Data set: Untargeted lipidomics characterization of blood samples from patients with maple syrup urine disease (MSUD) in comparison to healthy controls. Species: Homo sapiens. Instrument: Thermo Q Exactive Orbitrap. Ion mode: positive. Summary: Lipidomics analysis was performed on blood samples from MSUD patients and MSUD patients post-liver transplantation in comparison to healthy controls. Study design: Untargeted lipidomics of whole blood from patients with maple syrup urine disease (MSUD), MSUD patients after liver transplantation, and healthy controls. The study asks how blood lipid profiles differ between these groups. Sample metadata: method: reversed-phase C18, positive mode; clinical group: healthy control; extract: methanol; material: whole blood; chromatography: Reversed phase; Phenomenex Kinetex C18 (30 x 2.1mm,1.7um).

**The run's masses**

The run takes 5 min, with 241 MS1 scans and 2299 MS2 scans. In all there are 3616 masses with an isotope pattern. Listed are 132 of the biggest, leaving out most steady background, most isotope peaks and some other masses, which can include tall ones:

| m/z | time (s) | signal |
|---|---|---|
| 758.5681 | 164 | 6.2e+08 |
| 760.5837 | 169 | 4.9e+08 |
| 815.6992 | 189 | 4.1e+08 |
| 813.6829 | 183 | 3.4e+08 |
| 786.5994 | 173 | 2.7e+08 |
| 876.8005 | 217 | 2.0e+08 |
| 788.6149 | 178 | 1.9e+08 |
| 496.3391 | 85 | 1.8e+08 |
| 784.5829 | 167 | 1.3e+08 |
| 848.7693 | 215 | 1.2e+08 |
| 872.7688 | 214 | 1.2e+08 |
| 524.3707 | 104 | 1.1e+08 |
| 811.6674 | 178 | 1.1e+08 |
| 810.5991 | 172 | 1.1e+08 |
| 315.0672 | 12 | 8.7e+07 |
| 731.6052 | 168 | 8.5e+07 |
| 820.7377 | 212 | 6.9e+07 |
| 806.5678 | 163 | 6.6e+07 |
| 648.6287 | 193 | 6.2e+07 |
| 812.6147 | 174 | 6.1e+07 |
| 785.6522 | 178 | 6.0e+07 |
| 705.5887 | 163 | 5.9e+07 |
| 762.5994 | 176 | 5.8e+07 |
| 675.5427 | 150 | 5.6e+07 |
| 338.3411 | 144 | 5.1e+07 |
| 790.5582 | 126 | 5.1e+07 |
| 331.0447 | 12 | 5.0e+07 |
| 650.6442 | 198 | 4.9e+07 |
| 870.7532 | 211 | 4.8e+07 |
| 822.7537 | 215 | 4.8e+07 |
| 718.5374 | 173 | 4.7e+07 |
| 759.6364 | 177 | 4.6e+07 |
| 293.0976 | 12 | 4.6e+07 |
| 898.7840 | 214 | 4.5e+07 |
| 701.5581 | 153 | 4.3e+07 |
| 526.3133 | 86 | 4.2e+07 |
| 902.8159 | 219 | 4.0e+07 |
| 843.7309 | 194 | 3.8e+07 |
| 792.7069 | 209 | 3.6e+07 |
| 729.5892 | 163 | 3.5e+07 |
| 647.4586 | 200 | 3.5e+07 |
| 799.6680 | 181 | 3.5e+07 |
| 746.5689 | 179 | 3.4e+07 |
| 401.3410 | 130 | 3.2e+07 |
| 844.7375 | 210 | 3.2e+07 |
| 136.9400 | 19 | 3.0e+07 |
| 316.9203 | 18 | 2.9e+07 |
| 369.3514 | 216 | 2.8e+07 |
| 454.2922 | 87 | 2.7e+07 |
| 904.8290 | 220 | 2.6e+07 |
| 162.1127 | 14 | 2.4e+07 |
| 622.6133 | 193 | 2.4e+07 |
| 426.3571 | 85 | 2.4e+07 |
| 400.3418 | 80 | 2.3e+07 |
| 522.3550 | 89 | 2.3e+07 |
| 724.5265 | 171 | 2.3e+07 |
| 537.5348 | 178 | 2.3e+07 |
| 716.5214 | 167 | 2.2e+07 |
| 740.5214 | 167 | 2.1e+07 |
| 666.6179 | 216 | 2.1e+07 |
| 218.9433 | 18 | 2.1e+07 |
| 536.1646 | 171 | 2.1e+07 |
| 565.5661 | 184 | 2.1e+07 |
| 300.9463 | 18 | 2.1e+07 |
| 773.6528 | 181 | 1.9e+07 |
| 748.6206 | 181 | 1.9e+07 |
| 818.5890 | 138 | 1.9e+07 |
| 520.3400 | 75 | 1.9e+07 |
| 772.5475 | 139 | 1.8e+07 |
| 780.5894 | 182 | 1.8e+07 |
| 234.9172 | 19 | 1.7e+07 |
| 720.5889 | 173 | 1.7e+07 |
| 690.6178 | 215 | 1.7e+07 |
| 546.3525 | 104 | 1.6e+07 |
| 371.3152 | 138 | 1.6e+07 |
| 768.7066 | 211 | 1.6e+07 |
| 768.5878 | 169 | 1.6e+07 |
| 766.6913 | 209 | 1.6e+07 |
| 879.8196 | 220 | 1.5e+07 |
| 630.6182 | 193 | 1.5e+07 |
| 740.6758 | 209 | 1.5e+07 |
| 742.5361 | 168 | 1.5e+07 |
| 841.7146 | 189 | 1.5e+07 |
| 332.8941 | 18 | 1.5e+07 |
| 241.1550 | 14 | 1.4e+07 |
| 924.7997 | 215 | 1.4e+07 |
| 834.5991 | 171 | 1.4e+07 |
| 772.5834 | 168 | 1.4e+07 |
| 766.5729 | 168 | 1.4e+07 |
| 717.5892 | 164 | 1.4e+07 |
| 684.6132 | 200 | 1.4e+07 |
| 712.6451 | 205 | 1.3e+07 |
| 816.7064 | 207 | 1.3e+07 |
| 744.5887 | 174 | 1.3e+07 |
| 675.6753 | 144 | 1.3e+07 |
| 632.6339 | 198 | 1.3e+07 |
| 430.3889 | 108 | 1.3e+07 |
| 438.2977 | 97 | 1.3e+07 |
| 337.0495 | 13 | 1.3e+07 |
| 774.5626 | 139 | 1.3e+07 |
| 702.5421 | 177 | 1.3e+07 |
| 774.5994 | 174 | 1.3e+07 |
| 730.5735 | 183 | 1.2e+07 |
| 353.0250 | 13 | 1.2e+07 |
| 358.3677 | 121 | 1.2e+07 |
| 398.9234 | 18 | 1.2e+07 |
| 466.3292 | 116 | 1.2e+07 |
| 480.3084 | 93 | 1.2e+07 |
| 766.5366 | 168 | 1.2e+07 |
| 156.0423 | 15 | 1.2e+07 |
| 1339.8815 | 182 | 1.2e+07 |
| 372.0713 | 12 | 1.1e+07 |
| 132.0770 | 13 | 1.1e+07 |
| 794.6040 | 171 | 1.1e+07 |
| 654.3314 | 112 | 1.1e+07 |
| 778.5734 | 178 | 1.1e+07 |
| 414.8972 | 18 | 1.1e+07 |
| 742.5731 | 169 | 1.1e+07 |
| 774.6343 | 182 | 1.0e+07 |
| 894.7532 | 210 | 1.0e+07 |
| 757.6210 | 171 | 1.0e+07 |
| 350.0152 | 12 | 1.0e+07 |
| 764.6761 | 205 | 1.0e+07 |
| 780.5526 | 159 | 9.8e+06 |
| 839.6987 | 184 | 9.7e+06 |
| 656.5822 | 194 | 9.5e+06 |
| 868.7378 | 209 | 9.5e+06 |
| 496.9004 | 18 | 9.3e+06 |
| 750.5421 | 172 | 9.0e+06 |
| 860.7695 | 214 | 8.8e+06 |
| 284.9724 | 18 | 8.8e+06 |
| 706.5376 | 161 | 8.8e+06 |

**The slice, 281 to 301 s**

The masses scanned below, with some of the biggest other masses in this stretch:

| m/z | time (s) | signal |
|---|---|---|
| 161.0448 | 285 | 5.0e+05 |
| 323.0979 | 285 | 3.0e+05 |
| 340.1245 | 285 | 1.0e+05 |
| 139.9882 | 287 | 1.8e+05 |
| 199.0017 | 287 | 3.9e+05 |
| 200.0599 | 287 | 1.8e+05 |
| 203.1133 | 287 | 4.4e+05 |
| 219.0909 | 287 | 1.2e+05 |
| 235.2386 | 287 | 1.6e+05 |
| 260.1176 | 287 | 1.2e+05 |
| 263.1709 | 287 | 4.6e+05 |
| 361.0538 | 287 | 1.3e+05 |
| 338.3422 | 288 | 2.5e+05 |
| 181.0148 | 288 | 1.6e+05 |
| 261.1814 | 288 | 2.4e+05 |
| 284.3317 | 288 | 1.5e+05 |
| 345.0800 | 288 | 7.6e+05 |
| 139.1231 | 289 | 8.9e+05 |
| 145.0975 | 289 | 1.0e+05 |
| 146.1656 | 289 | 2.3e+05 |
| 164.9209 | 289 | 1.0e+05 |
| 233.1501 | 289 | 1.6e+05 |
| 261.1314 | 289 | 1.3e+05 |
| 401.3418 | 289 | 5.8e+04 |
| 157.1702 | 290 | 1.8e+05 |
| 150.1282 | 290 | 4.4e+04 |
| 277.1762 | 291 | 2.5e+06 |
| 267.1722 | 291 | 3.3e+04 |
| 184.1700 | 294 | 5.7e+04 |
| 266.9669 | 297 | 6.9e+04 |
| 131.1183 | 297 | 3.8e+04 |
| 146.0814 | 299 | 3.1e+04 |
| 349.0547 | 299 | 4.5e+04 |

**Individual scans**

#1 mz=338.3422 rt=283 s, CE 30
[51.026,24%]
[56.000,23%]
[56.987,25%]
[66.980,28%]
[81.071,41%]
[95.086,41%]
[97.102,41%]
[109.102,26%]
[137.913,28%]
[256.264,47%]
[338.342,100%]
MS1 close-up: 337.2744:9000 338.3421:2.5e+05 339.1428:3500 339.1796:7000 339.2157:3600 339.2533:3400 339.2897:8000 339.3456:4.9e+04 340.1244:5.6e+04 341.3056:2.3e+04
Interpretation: Tentative composition C22H44NO+.

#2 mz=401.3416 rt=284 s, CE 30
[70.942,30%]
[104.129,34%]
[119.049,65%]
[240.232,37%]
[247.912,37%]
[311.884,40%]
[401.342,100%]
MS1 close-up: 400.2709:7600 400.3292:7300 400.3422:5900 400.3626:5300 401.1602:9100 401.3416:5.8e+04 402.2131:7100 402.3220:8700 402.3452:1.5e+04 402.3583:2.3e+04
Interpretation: Tentative composition C27H45O2+. Some main peaks are unassigned, so the spectrum may be mixed.

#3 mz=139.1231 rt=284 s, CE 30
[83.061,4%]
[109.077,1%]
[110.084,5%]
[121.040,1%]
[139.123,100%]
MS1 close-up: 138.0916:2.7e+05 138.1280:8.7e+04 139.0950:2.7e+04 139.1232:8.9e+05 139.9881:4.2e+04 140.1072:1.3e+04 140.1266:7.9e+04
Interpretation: C8H15N2+; most likely C8H14N2 as [M+H]+. No structure assigned.
Fragment ions:
83.061 C4H7N2+ loss of C4H8
109.077 C6H9N2+ loss of C2H6
139.123 precursor

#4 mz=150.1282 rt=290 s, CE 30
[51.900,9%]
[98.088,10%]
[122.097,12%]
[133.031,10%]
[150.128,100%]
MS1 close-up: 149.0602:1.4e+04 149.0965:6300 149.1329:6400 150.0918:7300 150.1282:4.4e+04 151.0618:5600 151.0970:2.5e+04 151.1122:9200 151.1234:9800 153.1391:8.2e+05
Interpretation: Tentative composition C10H16N+.

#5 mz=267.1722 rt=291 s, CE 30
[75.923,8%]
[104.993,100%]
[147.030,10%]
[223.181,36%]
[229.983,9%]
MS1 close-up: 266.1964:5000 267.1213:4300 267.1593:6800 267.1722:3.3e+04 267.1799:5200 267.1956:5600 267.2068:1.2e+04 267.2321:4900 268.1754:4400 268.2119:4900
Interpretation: Tentative composition C12H28O4P+. Some main peaks are unassigned, so the spectrum may be mixed. The spectrum may be mixed.

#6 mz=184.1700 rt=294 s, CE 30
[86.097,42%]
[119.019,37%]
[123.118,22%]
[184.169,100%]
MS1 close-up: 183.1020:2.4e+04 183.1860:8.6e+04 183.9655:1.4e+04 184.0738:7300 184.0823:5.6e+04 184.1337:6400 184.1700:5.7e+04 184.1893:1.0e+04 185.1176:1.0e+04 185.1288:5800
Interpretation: Tentative composition C11H22NO+. This scan alone may not settle the call. The spectrum may be mixed.
Fragment ions:
86.097 C5H12N+ loss of C6H10O
123.118 C9H15+ loss of C2H7NO
184.169 precursor
Ranked candidates for C11H21NO [M+H]+:
1-piperidin-1-ylhexan-1-one, CCCCCC(=O)N1CCCCC1 (17%)
not listed (83%)

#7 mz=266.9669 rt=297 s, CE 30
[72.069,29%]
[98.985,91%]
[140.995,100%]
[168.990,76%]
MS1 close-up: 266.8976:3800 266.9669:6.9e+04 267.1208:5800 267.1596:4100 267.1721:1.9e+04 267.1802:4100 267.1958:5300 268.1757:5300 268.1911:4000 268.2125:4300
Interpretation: Tentatively 2,3-Bisphosphoglyceric acid, O=C(O)C(COP(=O)(O)O)OP(=O)(O)O or a related isomer (C3H8O10P2, [M+H]+).
Fragment ions:
98.985 H4O4P+ loss of C3H5O6P
140.995 C2H6O5P+ loss of CH3O5P
168.990 C3H6O6P+ loss of H3PO4
Ranked candidates for C3H8O10P2 [M+H]+:
2,3-Bisphosphoglyceric acid, O=C(O)C(COP(=O)(O)O)OP(=O)(O)O (38%)
1,3-Bisphosphoglyceric acid, O=C(OP(=O)(O)O)C(O)COP(=O)(O)O (9%)
(1,2-dihydroxy-3-oxo-3-phosphonooxypropyl)phosphonic acid, O=C(OP(=O)(O)O)C(O)C(O)P(=O)(O)O (3%)
not listed (50%)

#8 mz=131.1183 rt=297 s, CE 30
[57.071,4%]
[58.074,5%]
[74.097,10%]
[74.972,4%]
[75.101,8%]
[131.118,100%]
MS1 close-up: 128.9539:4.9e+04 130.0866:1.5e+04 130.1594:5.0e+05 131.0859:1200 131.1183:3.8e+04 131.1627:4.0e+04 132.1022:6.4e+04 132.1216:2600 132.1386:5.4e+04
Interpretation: Composition C6H15N2O+; not identified further. This scan alone may not settle the call. The spectrum may be mixed.

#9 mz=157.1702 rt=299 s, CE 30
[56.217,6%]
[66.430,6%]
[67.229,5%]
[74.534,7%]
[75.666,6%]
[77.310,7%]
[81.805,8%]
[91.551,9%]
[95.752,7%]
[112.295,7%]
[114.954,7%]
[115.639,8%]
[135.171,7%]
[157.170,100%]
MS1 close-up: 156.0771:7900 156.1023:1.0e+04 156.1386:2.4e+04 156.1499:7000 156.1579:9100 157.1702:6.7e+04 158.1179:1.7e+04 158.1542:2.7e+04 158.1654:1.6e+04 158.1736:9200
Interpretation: Tentative composition C9H21N2+. This scan alone may not settle the call.

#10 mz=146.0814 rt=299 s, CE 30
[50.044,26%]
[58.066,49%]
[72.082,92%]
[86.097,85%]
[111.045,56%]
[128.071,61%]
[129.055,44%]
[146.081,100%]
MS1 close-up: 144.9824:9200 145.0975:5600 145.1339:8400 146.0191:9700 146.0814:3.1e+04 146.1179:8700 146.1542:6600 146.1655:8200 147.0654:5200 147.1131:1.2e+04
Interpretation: Tentative composition C6H12NO3+. The spectrum may be mixed.
Fragment ions:
58.066 C3H8N+ loss of C3H4O3
72.082 C4H10N+ loss of C2H2O3
111.045 C6H7O2+ loss of H2O + NH3
128.071 C6H10NO2+ loss of H2O
129.055 C6H9O3+ loss of NH3
146.081 precursor

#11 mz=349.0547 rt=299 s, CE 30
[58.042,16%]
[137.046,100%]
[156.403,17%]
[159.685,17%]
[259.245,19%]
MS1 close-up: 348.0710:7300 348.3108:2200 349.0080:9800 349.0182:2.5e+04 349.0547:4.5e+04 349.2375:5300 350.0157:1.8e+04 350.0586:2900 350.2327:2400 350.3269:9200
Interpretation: Tentatively Inosine-5'-monophosphate, O=c1nc[nH]c2c1ncn2C1OC(COP(=O)(O)O)C(O)C1O or a related isomer (C10H13N4O8P, [M+H]+).
Ranked candidates for C10H13N4O8P [M+H]+:
Inosine-5'-monophosphate, O=c1nc[nH]c2c1ncn2C1OC(COP(=O)(O)O)C(O)C1O (34%)
not listed (66%)

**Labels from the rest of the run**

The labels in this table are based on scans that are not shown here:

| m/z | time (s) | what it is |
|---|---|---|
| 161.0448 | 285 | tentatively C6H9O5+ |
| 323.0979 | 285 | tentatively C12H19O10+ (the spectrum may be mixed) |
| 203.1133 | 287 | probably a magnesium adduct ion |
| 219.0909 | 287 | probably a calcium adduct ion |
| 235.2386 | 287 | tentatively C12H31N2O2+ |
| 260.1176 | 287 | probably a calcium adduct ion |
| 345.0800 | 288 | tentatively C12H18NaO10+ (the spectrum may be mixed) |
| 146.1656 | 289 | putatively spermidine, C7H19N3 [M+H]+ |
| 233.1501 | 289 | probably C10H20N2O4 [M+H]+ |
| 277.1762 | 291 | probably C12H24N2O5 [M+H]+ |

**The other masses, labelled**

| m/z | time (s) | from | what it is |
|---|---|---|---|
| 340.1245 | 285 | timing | probably [M+NH4]+ of the molecule that gives 323.0979 (tentatively C12H18O10) |
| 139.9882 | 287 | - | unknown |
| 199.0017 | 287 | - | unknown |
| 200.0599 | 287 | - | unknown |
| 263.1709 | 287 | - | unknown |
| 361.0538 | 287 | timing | probably [M+K]+ of the molecule that gives 323.0979 (tentatively C12H18O10) |
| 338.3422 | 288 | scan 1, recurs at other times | tentatively C22H44NO+ (perhaps background, or a peak's tail) |
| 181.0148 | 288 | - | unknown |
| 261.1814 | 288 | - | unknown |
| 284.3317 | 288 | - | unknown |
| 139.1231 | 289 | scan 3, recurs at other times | probably C8H14N2 [M+H]+ (perhaps background, or a peak's tail) |
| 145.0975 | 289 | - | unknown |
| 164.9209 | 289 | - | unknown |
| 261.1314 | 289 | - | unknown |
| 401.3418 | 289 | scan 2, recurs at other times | tentatively C27H45O2+ (the spectrum may be mixed) (perhaps background, or a peak's tail) |
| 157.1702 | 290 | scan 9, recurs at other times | tentatively C9H21N2+ (perhaps background, or a peak's tail) |
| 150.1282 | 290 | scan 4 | tentatively C10H16N+ |
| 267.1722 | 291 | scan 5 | tentatively C12H28O4P+ (the spectrum may be mixed) |
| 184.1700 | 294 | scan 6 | tentatively C11H22NO+ (the spectrum may be mixed) |
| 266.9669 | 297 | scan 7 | tentatively 2,3-Bisphosphoglyceric acid or an isomer, C3H8O10P2 [M+H]+ |
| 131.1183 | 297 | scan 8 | probably C6H15N2O+ (the spectrum may be mixed) |
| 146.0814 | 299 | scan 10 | tentatively C6H12NO3+ (the spectrum may be mixed) |
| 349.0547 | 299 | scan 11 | tentatively Inosine-5'-monophosphate or an isomer, C10H13N4O8P [M+H]+ |

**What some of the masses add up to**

- At 285 s, 3 masses probably come from one molecule, C12H18O10: 323.0979 [M+H]+, 340.1245 [M+NH4]+ and 361.0538 [M+K]+.